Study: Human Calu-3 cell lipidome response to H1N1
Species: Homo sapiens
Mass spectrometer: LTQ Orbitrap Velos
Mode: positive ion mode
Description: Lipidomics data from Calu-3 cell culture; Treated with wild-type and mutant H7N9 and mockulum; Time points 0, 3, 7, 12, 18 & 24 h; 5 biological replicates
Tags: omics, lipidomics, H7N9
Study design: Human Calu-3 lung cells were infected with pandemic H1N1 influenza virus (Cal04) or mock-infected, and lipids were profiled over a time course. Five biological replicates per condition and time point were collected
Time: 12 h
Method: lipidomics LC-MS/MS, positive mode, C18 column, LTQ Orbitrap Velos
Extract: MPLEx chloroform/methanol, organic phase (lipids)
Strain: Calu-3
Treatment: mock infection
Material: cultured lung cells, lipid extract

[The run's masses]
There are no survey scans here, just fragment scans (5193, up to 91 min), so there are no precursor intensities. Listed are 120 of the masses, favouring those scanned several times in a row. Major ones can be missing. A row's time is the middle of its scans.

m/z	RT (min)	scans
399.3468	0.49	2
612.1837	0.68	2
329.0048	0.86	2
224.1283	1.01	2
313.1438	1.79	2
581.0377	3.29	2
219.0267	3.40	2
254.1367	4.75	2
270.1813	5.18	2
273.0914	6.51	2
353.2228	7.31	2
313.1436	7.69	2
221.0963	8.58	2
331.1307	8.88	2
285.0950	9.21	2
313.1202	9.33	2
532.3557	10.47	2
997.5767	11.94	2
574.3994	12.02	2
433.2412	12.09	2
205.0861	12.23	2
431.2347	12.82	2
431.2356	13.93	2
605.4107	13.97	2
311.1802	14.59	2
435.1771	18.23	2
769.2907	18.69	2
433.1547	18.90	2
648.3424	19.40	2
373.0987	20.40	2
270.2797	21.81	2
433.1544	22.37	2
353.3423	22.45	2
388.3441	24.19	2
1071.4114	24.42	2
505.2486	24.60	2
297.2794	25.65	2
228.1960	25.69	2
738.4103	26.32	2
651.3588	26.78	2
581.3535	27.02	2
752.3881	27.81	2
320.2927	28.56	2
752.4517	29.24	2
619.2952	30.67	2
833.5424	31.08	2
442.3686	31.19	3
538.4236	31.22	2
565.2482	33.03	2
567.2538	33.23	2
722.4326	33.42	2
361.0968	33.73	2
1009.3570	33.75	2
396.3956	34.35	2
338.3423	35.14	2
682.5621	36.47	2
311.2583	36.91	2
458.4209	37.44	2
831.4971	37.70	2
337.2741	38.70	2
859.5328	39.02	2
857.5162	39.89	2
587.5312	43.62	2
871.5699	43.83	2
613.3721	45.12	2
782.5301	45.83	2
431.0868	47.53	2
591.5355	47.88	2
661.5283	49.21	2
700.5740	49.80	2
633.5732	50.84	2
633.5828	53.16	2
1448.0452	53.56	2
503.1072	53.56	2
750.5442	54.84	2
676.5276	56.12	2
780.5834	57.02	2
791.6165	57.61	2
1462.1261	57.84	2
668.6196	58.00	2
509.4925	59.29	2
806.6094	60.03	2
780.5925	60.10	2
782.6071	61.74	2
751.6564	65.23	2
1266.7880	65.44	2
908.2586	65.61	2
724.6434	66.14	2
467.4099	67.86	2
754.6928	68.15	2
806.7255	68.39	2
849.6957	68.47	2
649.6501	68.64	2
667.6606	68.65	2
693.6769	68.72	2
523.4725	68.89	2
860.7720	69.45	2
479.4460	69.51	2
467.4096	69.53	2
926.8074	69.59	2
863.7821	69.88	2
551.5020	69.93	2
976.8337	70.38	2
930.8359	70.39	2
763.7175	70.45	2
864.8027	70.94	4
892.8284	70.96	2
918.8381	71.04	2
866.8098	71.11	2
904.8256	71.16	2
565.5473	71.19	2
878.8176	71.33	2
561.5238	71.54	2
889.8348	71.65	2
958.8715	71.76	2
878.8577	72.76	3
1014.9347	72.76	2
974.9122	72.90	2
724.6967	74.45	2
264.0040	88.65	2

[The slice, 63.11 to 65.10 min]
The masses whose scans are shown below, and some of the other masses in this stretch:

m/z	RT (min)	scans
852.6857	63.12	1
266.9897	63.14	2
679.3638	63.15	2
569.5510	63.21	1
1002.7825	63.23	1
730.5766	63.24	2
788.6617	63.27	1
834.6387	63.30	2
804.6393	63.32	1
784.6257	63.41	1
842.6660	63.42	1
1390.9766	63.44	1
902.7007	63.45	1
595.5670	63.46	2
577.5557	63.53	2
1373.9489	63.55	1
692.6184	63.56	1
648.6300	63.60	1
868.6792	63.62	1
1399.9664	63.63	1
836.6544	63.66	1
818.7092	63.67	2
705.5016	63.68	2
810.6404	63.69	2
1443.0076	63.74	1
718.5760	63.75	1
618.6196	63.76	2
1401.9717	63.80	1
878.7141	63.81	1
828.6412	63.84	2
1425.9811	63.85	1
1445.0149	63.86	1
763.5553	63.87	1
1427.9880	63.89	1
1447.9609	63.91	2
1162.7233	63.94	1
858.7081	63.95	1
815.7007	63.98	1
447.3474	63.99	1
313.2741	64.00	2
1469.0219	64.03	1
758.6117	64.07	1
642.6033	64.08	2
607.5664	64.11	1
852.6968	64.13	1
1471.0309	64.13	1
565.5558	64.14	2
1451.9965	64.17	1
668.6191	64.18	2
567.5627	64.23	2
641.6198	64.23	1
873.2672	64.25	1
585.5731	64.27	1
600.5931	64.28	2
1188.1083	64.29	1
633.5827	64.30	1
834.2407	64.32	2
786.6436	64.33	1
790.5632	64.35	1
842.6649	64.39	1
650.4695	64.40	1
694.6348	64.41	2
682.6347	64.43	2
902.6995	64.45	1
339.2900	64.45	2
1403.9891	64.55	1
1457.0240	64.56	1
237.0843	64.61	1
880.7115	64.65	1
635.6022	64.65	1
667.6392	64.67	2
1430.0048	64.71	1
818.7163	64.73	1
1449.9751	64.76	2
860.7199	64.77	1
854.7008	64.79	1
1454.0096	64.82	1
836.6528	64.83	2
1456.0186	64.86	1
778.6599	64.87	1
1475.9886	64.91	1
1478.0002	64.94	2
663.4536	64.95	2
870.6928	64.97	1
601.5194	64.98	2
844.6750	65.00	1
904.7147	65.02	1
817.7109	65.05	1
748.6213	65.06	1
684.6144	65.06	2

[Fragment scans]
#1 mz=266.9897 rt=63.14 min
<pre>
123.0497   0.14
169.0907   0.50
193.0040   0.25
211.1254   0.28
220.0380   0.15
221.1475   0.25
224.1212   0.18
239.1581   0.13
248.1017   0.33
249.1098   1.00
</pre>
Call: Reads as inorganic or metal-containing ion. A better scan would help confirm this. Confidence 0.78.

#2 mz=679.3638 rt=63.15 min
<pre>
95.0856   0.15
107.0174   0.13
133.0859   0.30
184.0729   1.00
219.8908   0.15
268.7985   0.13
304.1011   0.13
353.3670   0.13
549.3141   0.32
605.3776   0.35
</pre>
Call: Low-mass fragments fit 133.0859 C6H13O3+, 95.0856 C7H11+. Often a marker: 133.0859 (polyethylene glycol unit); isomers are possible.

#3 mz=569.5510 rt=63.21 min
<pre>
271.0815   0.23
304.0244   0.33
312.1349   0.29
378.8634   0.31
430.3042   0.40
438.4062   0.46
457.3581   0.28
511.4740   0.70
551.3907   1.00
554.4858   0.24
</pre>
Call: Tentative composition C36H73O4+.

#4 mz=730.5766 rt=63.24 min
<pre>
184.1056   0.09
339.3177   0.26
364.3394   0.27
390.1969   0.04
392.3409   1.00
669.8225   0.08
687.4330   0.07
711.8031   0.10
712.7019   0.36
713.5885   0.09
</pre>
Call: Composition C41H81NO7P+; not identified further. Confidence 0.97. Class: Glycerophospholipids. A better scan would help confirm this.

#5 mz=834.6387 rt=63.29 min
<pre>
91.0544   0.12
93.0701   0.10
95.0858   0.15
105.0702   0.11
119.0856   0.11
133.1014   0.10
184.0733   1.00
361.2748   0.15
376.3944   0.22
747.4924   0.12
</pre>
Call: Composition C49H89NO7P+; not identified further. Confidence 0.93.

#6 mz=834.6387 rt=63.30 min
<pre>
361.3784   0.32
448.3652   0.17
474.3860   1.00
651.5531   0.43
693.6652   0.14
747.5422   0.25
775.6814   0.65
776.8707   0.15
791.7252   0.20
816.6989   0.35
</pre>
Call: A weak lead: PE 44:4, C49H90NO8P, [M+H-H2O]+.

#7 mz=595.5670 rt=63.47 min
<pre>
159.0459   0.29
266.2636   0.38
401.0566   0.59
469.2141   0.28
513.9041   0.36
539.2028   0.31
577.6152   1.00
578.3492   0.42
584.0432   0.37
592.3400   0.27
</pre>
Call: Tentative composition C38H75O4+.

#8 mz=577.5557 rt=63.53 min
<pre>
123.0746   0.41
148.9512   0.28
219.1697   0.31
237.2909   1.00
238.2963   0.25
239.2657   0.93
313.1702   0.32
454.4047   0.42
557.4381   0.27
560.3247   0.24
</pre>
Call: Tentative composition C38H73O3+. This ion alone may not settle the call.

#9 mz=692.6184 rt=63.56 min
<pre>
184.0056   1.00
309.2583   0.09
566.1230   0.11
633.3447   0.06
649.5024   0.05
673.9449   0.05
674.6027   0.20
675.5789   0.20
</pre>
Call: Tentative composition C43H82NO5+.

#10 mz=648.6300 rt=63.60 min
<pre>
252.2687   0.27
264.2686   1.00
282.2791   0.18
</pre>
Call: Lipid: Cer 18:1;O2/24:1 (C42H81NO3, [M+H]+). Double-bond positions are not determined.

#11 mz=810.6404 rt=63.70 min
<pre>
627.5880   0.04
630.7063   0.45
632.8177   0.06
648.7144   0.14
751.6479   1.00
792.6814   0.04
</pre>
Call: Tentative composition C47H89NO7P+. A better scan would help confirm this.

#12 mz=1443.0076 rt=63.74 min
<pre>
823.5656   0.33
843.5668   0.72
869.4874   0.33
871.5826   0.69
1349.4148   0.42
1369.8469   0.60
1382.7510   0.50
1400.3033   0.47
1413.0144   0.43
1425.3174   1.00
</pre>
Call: Tentative composition C79H146NO17P2+. Much of the strong signal is not assigned to this ion.

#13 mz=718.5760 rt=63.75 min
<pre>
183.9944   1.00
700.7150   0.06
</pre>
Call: Tentative composition C40H81NO7P+.

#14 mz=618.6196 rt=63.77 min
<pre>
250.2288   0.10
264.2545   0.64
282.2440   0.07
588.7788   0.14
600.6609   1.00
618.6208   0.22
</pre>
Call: Composition C41H80NO2+; not identified further. A better scan would help confirm this. Much of the strong signal is not assigned to this ion.

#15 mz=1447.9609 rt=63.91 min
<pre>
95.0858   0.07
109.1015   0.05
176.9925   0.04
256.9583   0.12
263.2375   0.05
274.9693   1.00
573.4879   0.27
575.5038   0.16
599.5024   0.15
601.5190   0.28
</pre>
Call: Tentative composition C79H142NaO17P2+. Confidence 0.66.

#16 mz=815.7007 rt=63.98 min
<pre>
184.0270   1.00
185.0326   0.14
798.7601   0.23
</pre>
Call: Composition C47H96N2O6P+; not identified further.

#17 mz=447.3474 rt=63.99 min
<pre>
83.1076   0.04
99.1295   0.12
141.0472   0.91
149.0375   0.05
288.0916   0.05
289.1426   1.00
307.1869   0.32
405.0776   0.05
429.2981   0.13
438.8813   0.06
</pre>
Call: Tentative composition C28H47O4+. This spectrum alone may not be enough to confirm it. Much of the strong signal is not assigned to this ion.

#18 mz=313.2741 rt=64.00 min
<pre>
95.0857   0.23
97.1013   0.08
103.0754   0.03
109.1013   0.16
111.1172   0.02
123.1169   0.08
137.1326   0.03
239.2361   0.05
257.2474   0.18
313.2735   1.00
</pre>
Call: Composition C19H37O3+; not identified further. Confidence 1.00.

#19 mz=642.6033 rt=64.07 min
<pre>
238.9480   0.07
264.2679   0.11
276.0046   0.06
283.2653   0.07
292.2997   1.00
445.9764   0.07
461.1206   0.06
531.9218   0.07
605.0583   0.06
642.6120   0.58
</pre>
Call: Candidate ion formulas, none certain: C39H80NO5+, score 0.64.

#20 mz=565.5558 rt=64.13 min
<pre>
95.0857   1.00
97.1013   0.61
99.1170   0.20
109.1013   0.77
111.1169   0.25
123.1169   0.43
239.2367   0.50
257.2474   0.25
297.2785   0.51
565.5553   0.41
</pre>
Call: Candidate ion formulas, none certain: C37H73O3+, score 0.70. Top candidate: [M+H]+ of C37H72O3. Low-mass fragments fit 123.1169 C9H15+, 111.1169 C8H15+, 109.1013 C8H13+, 97.1013 C7H13+, 95.0857 C7H11+.

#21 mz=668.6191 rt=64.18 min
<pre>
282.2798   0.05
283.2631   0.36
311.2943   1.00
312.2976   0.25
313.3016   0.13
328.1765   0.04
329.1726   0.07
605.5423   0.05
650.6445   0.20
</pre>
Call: Tentative composition C41H82NO5+.

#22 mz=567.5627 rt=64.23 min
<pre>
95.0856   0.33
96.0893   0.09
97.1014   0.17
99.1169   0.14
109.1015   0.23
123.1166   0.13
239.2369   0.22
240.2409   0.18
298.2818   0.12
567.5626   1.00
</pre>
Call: Low-mass fragments fit 123.1166 C9H15+, 109.1015 C8H13+, 99.1169 C7H15+, 97.1014 C7H13+, 95.0856 C7H11+.

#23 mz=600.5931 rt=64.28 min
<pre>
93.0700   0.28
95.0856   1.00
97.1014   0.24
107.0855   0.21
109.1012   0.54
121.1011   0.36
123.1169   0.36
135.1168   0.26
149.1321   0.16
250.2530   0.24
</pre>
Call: Candidate ion formulas, none certain: C37H78NO4+, score 0.86. Top candidate: [M+NH4]+ of C37H74O4. Low-mass fragments fit 123.1169 C9H15+, 121.1011 C9H13+, 109.1012 C8H13+, 95.0856 C7H11+, 93.0700 C7H9+.

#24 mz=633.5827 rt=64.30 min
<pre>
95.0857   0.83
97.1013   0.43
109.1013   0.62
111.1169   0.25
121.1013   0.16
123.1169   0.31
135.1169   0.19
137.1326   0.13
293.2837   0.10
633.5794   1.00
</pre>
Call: Tentative composition C41H77O4+. Confidence 0.81.

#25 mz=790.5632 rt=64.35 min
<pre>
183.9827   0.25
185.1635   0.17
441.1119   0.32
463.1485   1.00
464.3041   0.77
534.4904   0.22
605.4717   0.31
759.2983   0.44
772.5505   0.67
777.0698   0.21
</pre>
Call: Tentative composition C42H81NO10P+. A better scan would help confirm this.

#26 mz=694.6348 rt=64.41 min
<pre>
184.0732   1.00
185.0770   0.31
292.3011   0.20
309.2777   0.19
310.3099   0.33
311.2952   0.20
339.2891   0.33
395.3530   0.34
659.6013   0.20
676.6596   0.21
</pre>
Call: Formula only (level 4): ion C43H84NO5+; adduct uncertain.

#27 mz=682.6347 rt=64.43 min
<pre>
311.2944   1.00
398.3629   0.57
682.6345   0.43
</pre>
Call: [M+H]+ of C42H83NO5; probably CCCCCCCCCCCCCCCCCC(=O)OCCN(CCO)CCOC(=O)CCCCCCCCCCCCCCCCC or a near isomer. Confidence 0.74.

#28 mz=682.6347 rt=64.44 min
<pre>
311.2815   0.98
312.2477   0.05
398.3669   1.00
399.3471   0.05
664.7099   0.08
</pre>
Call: Tentative composition C42H84NO5+.

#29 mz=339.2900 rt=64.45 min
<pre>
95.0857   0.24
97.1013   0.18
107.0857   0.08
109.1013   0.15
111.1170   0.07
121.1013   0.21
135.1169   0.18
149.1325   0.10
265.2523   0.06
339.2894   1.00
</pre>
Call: Composition C21H39O3+; not identified further. Confidence 1.00.

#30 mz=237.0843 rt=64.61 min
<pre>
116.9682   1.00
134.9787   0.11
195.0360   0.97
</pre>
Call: Likely calcium adduct ion: CaC8H21O3S+. Confidence 0.93.

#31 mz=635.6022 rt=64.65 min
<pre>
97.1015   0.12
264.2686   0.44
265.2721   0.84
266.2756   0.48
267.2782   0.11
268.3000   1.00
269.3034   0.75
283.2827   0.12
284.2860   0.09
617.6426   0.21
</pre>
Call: Low-mass fragments fit 97.1015 C7H13+.

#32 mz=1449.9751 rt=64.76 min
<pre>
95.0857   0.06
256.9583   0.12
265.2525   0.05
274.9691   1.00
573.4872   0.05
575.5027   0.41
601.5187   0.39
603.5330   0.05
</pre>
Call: Tentative composition C79H144NaO17P2+. Confidence 0.64.

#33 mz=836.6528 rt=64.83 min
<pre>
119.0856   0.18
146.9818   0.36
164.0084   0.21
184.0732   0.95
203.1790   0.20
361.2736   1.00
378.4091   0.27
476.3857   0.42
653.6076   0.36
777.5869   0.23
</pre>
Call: Composition C49H91NO7P+; not identified further. Confidence 0.98. Class: Glycerophospholipids.

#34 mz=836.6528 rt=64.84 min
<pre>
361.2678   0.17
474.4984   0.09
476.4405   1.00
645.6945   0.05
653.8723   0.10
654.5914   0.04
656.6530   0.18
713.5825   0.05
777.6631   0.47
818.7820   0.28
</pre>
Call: Tentative composition C49H91NO7P+. Confidence 0.58.

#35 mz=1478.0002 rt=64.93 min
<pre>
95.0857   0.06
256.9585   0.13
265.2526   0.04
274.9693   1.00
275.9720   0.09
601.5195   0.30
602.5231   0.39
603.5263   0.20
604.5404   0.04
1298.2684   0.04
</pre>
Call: A weak lead: CL 72:5, C81H148O17P2, [M+Na]+. Confidence 0.56.

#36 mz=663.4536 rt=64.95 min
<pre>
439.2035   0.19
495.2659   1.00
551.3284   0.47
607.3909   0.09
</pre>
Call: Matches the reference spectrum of Tris(2,4-di-tert-butylphenyl)phosphate. Formula C42H63O4P, ion [M+H]+, structure CC(C)(C)c1ccc(OP(=O)(Oc2ccc(C(C)(C)C)cc2C(C)(C)C)Oc2ccc(C(C)(C)C)cc2C(C)(C)C)c(C(C)(C)C)c1.

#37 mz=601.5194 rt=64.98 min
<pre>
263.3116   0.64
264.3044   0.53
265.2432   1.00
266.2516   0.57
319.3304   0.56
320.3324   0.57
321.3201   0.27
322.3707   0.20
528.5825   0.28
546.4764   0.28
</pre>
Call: Tentative composition C39H69O4+. A better scan would help confirm this. Much of the strong signal is not assigned to this ion.

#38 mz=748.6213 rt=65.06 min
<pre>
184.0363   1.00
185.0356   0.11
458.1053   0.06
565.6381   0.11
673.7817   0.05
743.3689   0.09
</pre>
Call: Tentative composition C42H87NO7P+. Confidence 0.50.

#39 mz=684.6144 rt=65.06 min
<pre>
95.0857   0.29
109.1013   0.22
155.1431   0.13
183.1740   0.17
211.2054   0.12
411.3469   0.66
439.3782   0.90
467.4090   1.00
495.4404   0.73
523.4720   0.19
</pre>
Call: Level 3: TG 38:0 | C41H78O6 | [M+NH4]+.

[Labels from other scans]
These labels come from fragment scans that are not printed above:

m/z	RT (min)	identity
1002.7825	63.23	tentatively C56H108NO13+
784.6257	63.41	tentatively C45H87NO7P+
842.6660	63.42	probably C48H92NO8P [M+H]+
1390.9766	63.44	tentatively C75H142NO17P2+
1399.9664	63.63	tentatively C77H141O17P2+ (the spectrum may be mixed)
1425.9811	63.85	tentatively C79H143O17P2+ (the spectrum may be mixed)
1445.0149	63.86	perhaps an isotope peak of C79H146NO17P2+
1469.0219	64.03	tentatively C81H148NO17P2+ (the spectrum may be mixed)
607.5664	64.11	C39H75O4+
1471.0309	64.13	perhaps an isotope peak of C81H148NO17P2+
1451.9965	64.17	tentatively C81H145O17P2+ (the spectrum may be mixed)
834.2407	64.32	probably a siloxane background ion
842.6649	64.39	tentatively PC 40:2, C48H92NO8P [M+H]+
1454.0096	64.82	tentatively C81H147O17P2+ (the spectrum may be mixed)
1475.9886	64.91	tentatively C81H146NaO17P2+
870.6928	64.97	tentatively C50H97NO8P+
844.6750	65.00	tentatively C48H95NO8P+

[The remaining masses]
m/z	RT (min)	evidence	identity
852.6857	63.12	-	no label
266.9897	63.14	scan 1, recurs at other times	probably an inorganic or metal-containing ion (perhaps background, or a peak's tail)
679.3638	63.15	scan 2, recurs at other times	no label (perhaps background, or a peak's tail)
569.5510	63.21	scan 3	tentatively C36H73O4+
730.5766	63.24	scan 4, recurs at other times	probably C41H81NO7P+ (perhaps background, or a peak's tail)
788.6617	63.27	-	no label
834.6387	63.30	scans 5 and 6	tentatively PE 44:4, C49H90NO8P [M+H-H2O]+
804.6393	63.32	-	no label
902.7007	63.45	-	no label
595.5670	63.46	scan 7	tentatively C38H75O4+
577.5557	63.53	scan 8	tentatively C38H73O3+
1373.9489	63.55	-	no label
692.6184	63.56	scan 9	tentatively C43H82NO5+
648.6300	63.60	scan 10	Cer 18:1;O2/24:1, C42H81NO3 [M+H]+
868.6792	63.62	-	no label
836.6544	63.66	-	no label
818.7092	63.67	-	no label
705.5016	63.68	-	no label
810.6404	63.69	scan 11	tentatively C47H89NO7P+
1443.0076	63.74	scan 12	tentatively C79H146NO17P2+ (the spectrum may be mixed)
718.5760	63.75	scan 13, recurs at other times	tentatively C40H81NO7P+ (perhaps background, or a peak's tail)
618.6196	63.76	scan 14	probably C41H80NO2+ (the spectrum may be mixed)
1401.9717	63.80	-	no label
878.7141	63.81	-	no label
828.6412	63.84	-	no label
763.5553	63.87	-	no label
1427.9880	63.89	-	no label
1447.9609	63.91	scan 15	tentatively C79H142NaO17P2+
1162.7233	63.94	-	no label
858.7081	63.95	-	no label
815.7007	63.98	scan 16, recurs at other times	probably C47H96N2O6P+ (perhaps background, or a peak's tail)
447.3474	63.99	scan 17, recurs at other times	tentatively C28H47O4+ (the spectrum may be mixed) (perhaps background, or a peak's tail)
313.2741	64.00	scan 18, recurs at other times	C19H37O3+ (perhaps background, or a peak's tail)
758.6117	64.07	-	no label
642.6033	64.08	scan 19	no label
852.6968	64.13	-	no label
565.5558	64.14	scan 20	no label
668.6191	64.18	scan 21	tentatively C41H82NO5+
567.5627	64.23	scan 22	no label
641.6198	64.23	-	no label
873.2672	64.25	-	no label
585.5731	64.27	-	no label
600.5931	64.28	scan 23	no label
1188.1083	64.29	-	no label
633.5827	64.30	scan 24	tentatively C41H77O4+
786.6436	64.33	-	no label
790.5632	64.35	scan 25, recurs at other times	tentatively C42H81NO10P+ (perhaps background, or a peak's tail)
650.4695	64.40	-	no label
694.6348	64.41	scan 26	C43H84NO5+
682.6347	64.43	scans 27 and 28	likely CCCCCCCCCCCCCCCCCC(=O)OCCN(CCO)CCOC(=O)CCCCCCCCCCCCCCCCC or an isomer, C42H83NO5 [M+H]+, usually a lab contaminant
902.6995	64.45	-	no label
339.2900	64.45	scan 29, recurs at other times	C21H39O3+ (perhaps background, or a peak's tail)
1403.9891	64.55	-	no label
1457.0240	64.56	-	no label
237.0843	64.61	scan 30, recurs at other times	probably a calcium adduct ion (perhaps background, or a peak's tail)
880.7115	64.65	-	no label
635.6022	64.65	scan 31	no label
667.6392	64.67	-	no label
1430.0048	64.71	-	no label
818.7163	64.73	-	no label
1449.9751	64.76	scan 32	tentatively C79H144NaO17P2+
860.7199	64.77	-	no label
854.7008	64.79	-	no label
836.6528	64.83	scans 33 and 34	C49H91NO7P+
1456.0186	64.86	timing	probably [M+H]+ of the molecule that gives 1478.0002 (tentatively CL 72:5)
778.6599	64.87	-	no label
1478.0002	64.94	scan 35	tentatively CL 72:5, C81H148O17P2 [M+Na]+
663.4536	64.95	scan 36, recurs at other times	putatively Tris(2,4-di-tert-butylphenyl)phosphate, C42H63O4P [M+H]+, usually a lab contaminant (perhaps background, or a peak's tail)
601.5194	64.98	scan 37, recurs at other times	tentatively C39H69O4+ (the spectrum may be mixed) (perhaps background, or a peak's tail)
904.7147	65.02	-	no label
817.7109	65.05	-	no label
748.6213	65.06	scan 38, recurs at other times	tentatively C42H87NO7P+ (perhaps background, or a peak's tail)
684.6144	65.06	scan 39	TG 38:0, C41H78O6 [M+NH4]+

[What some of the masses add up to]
- At 64.94 min, 2 masses probably come from one molecule, tentatively CL 72:5 (C81H148O17P2): 1478.0002 [M+Na]+ and 1456.0186 [M+H]+.